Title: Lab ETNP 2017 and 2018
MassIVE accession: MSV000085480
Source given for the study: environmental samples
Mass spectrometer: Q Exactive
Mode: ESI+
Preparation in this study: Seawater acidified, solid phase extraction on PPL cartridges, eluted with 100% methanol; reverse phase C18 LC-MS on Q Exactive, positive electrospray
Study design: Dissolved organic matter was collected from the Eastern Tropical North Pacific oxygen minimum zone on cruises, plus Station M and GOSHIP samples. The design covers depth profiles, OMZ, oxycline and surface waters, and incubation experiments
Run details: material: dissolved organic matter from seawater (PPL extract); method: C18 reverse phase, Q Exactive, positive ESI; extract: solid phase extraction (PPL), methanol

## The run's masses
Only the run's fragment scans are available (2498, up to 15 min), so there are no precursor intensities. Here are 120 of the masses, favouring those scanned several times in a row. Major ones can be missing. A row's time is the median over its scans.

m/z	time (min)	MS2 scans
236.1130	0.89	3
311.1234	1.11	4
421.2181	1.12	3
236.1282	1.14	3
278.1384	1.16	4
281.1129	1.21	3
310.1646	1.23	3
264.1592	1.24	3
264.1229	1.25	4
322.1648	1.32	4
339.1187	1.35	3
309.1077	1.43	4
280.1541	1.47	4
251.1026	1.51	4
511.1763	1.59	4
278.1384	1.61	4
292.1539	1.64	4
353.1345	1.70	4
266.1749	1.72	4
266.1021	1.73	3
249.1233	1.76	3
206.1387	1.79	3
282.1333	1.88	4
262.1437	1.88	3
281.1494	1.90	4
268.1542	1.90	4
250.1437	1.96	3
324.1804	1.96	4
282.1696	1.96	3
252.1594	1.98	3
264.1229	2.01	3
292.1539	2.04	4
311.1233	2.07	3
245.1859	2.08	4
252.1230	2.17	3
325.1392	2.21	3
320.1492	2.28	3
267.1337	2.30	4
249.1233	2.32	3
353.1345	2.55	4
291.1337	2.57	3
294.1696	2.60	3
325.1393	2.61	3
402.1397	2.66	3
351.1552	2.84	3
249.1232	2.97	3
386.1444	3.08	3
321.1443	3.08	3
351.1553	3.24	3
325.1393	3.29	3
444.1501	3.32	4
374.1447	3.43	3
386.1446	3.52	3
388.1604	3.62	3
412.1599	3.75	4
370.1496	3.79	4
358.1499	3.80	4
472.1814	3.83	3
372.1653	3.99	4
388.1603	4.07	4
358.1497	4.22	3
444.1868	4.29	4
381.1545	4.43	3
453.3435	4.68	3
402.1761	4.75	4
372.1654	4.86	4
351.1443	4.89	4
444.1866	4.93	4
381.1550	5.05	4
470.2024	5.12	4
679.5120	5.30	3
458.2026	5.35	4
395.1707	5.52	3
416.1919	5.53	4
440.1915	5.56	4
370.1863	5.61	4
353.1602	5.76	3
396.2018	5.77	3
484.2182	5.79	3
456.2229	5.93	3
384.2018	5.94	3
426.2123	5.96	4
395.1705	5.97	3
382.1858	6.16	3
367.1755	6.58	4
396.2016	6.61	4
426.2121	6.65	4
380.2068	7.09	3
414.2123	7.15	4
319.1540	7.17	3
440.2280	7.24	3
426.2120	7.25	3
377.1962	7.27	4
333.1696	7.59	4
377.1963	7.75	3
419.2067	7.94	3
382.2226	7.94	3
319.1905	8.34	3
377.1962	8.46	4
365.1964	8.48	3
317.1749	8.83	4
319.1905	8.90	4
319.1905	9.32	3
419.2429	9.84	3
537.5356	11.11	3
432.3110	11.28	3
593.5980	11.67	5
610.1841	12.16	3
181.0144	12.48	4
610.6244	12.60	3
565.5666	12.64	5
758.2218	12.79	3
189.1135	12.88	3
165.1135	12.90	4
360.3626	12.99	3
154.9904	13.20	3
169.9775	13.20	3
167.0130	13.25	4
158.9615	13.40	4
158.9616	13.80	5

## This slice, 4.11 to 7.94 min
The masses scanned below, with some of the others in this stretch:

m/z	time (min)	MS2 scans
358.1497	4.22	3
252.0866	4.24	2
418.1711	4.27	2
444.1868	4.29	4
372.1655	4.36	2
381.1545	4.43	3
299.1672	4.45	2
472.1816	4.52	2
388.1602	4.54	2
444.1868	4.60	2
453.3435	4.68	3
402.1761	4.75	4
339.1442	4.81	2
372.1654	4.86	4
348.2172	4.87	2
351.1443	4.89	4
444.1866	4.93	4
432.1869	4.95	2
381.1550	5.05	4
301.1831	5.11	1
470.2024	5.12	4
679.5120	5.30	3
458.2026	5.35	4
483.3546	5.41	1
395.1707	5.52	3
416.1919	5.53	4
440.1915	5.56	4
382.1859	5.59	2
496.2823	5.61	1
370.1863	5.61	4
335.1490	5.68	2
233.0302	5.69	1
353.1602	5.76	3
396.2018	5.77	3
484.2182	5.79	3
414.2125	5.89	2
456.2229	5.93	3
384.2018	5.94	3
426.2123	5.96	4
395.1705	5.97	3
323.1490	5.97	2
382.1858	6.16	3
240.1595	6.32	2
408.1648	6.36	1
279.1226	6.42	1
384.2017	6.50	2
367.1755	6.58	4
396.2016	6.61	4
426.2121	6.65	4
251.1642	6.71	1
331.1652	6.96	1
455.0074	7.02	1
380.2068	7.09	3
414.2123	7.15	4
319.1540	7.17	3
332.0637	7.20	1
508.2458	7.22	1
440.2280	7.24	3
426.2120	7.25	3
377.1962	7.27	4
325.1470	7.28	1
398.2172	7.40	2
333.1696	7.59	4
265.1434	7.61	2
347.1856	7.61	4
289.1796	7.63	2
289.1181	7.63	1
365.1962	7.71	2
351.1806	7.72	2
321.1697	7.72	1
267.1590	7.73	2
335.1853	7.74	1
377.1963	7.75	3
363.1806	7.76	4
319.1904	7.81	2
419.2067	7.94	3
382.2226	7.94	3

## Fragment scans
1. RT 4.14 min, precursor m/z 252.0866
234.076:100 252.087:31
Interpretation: Ion formula C12H14NO5+; adduct and structure open. Confidence 1.00.

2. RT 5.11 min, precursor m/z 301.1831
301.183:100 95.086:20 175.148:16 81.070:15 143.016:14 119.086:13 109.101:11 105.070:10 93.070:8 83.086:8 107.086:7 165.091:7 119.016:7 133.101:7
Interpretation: Tentative formulas, best first: C16H29O3S+ 0.68. If C16H29O3S+: assigned ions: 175.148 C13H19+, 143.016 C6H7O2S+, 119.086 C9H11+, 109.101 C8H13+, 95.086 C7H11+, 81.070 C6H9+. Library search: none.

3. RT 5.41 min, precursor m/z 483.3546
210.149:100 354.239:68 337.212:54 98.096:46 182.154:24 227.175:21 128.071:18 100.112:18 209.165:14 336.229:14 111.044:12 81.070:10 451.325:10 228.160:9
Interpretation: Assigned ions: 354.239 C18H32N3O4+, 337.212 C18H29N2O4+, 227.175 C12H23N2O2+, 210.149 C12H20NO2+, 182.154 C11H20NO+, 98.096 C6H12N+. C25H47N4O5+; most likely C25H46N4O5 as [M+H]+. No structure assigned. Confidence 0.87.

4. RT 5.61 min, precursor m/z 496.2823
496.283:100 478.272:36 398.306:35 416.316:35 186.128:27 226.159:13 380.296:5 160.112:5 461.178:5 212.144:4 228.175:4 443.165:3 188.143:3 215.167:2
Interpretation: Peaks explained: 478.272 C26H41NO5P+, 416.316 C26H42NO3+, 398.306 C26H40NO2+, 226.159 C16H20N+, 186.128 C13H16N+, 160.112 C11H14N+. Formula only (level 4): ion C26H43NO6P+; adduct uncertain.

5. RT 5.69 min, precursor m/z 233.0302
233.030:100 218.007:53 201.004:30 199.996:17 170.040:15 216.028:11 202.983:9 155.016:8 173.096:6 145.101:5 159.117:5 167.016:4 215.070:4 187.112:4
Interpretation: Assigned ions: 202.983 C7H7O3S2+, 201.004 C8H9O2S2+. C9H13O3S2+; most likely C9H12O3S2 as [M+H]+. No structure assigned. Confidence 0.93.

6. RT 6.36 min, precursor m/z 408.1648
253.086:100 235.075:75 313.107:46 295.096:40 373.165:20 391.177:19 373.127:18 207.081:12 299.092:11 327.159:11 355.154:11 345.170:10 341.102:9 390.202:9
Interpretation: Mass differences fit H2O + NH3 to 373.127. Fragments: 373.127 C20H21O7+, 313.107 C18H17O5+, 295.096 C18H15O4+. C20H26NO8+; most likely C20H22O8 as [M+NH4]+. No structure assigned. Much of the strong signal is not assigned to this ion.

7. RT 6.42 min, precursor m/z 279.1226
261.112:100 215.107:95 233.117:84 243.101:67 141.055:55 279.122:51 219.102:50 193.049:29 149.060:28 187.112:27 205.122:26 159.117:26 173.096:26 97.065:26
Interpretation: Fragments: 261.112 C15H17O4+, 215.107 C14H15O2+. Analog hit: a known compound | CC(C(=O)O)=C1CCC2(C)CCC(=O)C(C)C2C1=O | [M+H]+ | delta +13.9793 | +O -H2. 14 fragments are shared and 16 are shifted. That gives C15H18O5 ([M+H]+). The link is tentative.

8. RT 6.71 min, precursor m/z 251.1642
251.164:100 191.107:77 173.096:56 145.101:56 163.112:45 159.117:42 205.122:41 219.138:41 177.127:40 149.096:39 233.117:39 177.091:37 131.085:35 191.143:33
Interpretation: Fragment formulas: 191.107 C12H15O2+, 173.096 C12H13O+, 163.112 C11H15O+, 159.117 C12H15+. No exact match. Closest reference: a known compound, CC(C(=O)O)=C1CCC2(C)CCC(=O)C(C)C2C1=O ([M+H]+ 265.1434), shifted by -13.9793 (+H2 -O). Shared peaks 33, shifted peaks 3. That gives C15H22O3 ([M+H]+). The scaffold is a hypothesis.

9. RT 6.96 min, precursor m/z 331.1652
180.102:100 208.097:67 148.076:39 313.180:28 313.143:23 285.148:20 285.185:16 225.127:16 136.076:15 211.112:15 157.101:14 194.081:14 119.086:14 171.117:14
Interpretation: Assigned product ions: 208.097 C11H14NO3+, 180.102 C10H14NO2+. Ion formula C18H23N2O4+; adduct and structure open. Confidence 0.97.

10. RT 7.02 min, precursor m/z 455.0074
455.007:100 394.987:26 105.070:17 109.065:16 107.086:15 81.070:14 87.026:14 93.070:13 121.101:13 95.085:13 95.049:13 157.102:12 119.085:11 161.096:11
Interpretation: Mass differences fit C2H4O2 to 394.987. By mass alone: 109.065 C7H9O+, 107.086 C8H11+, 105.070 C8H9+, 93.070 C7H9+, 81.070 C6H9+. Formula: undetermined. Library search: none.

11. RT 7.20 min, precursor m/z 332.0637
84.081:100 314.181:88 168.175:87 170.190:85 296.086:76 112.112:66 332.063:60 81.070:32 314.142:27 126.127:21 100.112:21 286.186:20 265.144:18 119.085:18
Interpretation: Mass differences fit HCl to 296.086. By mass alone: 126.127 C8H16N+, 112.112 C7H14N+, 100.112 C6H14N+, 84.081 C5H10N+, 81.070 C6H9+. Commonly read as 84.081 (lysine or pipecolate immonium), though other structures fit. Formula: undetermined. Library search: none.

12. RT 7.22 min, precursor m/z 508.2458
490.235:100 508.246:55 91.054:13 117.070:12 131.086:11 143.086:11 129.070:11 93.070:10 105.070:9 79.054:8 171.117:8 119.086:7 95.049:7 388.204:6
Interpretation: Mass differences fit H2O to 490.235. Tentative formulas, best first: C26H39NO7P+ 0.77; C31H35NNaO4+ 0.17. Top candidate: [M+H]+ of C26H38NO7P. If C26H39NO7P+: fragments: 490.235 C26H37NO6P+, 131.086 C10H11+, 117.070 C9H9+, 91.054 C7H7+. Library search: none.

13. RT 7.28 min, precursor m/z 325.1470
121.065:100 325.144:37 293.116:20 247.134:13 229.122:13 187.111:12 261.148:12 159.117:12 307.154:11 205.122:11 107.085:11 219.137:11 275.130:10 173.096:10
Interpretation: Tentative formulas, best first: C17H25O4S+ 0.56. Top candidate: [M+H]+ of C17H24O4S. If C17H25O4S+: assigned product ions: 261.148 C16H21O3+, 229.122 C15H17O2+, 187.111 C13H15O+, 121.065 C8H9O+. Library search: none.

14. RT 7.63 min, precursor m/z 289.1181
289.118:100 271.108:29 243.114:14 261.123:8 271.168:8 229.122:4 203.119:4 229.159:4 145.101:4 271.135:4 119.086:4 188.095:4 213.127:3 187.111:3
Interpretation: Mass differences fit H2O to 271.108, CO to 261.123, C3H2O3 to 203.119. Fragments: 271.108 C15H15N2O3+, 261.123 C14H17N2O3+, 203.119 C12H15N2O+. C15H17N2O4+; most likely C15H16N2O4 as [M+H]+. No structure assigned. Confidence 0.76.
Chance of each structure for C15H16N2O4 [M+H]+:
- Apaziquone, Cn1c(C=CCO)c(CO)c2c1C(=O)C=C(N1CC1)C2=O 0.34
- none of these 0.66

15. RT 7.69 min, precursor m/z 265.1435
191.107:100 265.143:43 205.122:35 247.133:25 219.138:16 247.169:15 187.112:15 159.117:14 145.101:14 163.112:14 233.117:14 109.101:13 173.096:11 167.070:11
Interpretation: Fragment formulas: 247.133 C15H19O3+, 219.138 C14H19O2+, 205.122 C13H17O2+, 191.107 C12H15O2+, 187.112 C13H15O+, 159.117 C12H15+. Ion formula C15H21O4+; adduct and structure open. Confidence 1.00.

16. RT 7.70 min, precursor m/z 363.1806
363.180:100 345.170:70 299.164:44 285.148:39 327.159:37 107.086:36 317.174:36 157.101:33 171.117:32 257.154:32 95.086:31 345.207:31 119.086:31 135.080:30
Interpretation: Fragments: 345.170 C20H25O5+, 299.164 C19H23O3+, 285.148 C18H21O3+. Ion formula C20H27O6+; adduct and structure open. Confidence 1.00.

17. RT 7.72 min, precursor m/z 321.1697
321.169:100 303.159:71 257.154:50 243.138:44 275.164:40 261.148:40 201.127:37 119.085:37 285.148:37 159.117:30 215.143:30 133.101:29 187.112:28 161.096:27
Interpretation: Fragments: 303.159 C18H23O4+, 257.154 C17H21O2+, 243.138 C16H19O2+. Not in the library, but it fragments like Burrodin (C=C1C(=O)OC2CC(C)C3C(O)CC(=O)C3(C)CC12) offset by +56.0262 = +C3H4O. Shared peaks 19, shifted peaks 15. Likely C18H24O5, observed as [M+H]+. The formula is firmer than the structure.

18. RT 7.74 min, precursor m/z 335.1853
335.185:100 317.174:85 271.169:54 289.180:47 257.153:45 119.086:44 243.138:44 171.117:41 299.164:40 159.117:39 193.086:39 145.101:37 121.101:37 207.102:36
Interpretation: Assigned ions: 317.174 C19H25O4+, 271.169 C18H23O2+. Ion formula C19H27O5+; adduct and structure open. Confidence 1.00.

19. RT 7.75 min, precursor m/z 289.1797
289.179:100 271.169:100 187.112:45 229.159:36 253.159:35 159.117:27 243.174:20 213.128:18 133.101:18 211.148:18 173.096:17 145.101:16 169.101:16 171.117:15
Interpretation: Fragment formulas: 271.169 C18H23O2+, 253.159 C18H21O+, 229.159 C16H21O+, 187.112 C13H15O+. Ion formula C18H25O3+; adduct and structure open. Confidence 1.00.

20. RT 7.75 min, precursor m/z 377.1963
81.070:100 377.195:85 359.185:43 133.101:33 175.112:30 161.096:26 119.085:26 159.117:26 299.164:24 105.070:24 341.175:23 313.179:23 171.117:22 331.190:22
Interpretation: Fragment formulas: 359.185 C21H27O5+, 175.112 C12H15O+, 161.096 C11H13O+, 159.117 C12H15+, 119.085 C9H11+, 81.070 C6H9+. C21H29O6+; most likely C21H28O6 as [M+H]+. No structure assigned. Confidence 0.88.

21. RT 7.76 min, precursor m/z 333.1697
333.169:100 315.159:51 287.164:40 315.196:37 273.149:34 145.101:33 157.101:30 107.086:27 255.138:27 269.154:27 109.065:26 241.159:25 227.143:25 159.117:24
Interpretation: Assigned ions: 315.159 C19H23O4+, 287.164 C18H23O3+. Ion formula C19H25O5+; adduct and structure open. Confidence 1.00.

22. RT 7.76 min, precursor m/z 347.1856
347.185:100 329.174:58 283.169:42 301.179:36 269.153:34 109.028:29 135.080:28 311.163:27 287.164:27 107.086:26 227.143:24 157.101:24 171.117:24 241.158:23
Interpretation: Peaks explained: 329.174 C20H25O4+, 301.179 C19H25O3+, 283.169 C19H23O2+, 269.153 C18H21O2+. Ion formula C20H27O5+; adduct and structure open. Confidence 1.00.

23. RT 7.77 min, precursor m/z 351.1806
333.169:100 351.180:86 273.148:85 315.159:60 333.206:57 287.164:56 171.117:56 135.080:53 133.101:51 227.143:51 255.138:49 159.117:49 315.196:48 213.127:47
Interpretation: Fragments: 333.169 C19H25O5+, 315.159 C19H23O4+, 273.148 C17H21O3+. C19H27O6+; most likely C19H26O6 as [M+H]+. No structure assigned. Confidence 0.83.
Chance of each structure for C19H26O6 [M+H]+:
- Paecilomycine A, C=C1CC2OC(=O)C(C)C2C(C)(CC(=O)O)C1CCC(C)=CC(=O)O 0.42
- CC(C)C1=C2CC3OC(=O)C4(C)CC(O)C(O)C(C)(C2CC(=O)O1)C34 0.08
- C=C1CC(O)C2C(C(=O)OCC23CCCC2(C)COC(OC)C23)C1=O 0.07
- COC(=O)CC1(C)C(C(=O)C(=O)O)CCC23CC(C)(CCC12)C1OC13 (in silico) 0.03
- none of these 0.40

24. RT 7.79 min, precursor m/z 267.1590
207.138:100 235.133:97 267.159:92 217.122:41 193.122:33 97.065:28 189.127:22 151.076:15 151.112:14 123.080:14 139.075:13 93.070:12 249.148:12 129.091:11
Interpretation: Assigned product ions: 235.133 C14H19O3+, 217.122 C14H17O2+, 207.138 C13H19O2+, 193.122 C12H17O2+. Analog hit: Methyl jasmonate | CCC=CCC1C(=O)CCC1CC(=O)OC | [M+H]+ | delta +42.0106 | +C2H2O. 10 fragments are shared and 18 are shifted. Formula C15H22O4, [M+H]+. The link is tentative.

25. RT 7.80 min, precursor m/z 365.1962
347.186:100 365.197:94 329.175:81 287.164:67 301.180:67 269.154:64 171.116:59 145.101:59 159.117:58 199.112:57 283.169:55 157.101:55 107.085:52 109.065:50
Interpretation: Assigned ions: 347.186 C20H27O5+, 329.175 C20H25O4+. Ion formula C20H29O6+; adduct and structure open. Confidence 1.00.

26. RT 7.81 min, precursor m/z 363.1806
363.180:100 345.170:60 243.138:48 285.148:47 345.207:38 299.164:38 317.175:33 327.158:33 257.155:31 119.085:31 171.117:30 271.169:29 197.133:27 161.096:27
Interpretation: Assigned product ions: 345.170 C20H25O5+, 285.148 C18H21O3+, 243.138 C16H19O2+. C20H27O6+; most likely C20H26O6 as [M+H]+. No structure assigned. Confidence 0.83.

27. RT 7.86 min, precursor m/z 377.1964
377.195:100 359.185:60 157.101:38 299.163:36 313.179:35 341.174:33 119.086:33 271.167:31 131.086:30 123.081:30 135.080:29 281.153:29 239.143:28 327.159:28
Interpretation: Peaks explained: 359.185 C21H27O5+, 157.101 C12H13+. Ion formula C21H29O6+; adduct and structure open. Confidence 1.00. Class: Prenol lipids.

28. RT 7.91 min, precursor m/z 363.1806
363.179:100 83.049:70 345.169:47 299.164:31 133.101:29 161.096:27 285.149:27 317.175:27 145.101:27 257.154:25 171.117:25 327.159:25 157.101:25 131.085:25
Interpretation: Fragments: 345.169 C20H25O5+, 299.164 C19H23O3+, 83.049 C5H7O+. Ion formula C20H27O6+; adduct and structure open. Confidence 1.00.

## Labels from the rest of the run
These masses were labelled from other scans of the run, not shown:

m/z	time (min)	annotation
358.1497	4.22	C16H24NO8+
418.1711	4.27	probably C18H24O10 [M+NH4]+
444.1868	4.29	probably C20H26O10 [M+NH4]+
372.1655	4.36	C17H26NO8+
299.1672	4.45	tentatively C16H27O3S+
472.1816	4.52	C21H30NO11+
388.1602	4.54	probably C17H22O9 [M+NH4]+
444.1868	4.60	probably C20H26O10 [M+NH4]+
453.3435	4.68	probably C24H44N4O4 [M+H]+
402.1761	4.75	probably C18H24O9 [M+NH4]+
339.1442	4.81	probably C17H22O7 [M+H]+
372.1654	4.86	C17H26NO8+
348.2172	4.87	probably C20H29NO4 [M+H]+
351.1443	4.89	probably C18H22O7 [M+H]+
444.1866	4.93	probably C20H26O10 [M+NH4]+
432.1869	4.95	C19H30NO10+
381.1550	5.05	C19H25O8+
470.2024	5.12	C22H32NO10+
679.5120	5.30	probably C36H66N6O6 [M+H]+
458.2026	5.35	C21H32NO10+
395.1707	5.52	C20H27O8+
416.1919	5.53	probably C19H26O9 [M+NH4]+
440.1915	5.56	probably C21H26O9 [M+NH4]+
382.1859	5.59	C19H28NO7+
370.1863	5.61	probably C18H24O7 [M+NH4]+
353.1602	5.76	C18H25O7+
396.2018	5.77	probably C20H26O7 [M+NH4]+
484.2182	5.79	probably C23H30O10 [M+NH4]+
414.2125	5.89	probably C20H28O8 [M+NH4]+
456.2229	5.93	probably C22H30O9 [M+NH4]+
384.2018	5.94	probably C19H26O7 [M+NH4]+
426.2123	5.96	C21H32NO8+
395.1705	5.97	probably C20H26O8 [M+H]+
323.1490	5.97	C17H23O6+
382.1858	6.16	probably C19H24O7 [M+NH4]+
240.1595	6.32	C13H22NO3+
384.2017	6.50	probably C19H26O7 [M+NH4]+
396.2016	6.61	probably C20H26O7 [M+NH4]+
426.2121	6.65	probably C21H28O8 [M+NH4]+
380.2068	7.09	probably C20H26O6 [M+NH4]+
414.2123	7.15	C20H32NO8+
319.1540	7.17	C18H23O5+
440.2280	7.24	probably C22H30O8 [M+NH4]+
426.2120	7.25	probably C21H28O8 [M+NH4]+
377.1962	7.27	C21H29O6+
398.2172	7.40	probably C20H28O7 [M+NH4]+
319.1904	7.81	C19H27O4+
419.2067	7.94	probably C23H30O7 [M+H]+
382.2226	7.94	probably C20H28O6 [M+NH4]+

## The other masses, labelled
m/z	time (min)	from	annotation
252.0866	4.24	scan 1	C12H14NO5+
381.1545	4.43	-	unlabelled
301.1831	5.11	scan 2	unlabelled
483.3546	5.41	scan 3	probably C25H46N4O5 [M+H]+
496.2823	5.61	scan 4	C26H43NO6P+
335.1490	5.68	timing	probably [M+H-H2O]+ of the molecule that gives 370.1863 (C18H24O7)
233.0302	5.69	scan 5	probably C9H12O3S2 [M+H]+
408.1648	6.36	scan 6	probably C20H22O8 [M+NH4]+ (the spectrum may be mixed)
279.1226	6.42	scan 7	probably C15H18O5 [M+H]+
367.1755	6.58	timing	probably [M+H]+ of the molecule that gives 384.2017 (C19H26O7)
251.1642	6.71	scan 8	probably C15H22O3 [M+H]+
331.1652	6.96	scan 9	C18H23N2O4+
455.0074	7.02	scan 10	unlabelled
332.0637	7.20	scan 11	unlabelled
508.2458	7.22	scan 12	unlabelled
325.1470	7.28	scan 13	unlabelled
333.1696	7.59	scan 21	C19H25O5+
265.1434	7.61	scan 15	C15H21O4+
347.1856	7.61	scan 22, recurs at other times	C20H27O5+ (perhaps background, or a peak's tail)
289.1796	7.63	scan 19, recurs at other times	C18H25O3+ (perhaps background, or a peak's tail)
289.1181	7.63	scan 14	probably C15H16N2O4 [M+H]+
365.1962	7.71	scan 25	C20H29O6+
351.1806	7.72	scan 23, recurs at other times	probably C19H26O6 [M+H]+ (perhaps background, or a peak's tail)
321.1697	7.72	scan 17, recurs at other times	probably C18H24O5 [M+H]+ (perhaps background, or a peak's tail)
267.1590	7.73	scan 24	probably C15H22O4 [M+H]+
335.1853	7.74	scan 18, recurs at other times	C19H27O5+ (perhaps background, or a peak's tail)
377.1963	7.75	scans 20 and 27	probably C21H28O6 [M+H]+
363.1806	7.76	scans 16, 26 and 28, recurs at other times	probably C20H26O6 [M+H]+ (perhaps background, or a peak's tail)

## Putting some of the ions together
- At 5.61 min, 2 masses probably come from one molecule, C18H24O7: 370.1863 [M+NH4]+ and 335.1490 [M+H-H2O]+.
- At 6.50 min, 2 masses probably come from one molecule, C19H26O7: 384.2017 [M+NH4]+ and 367.1755 [M+H]+.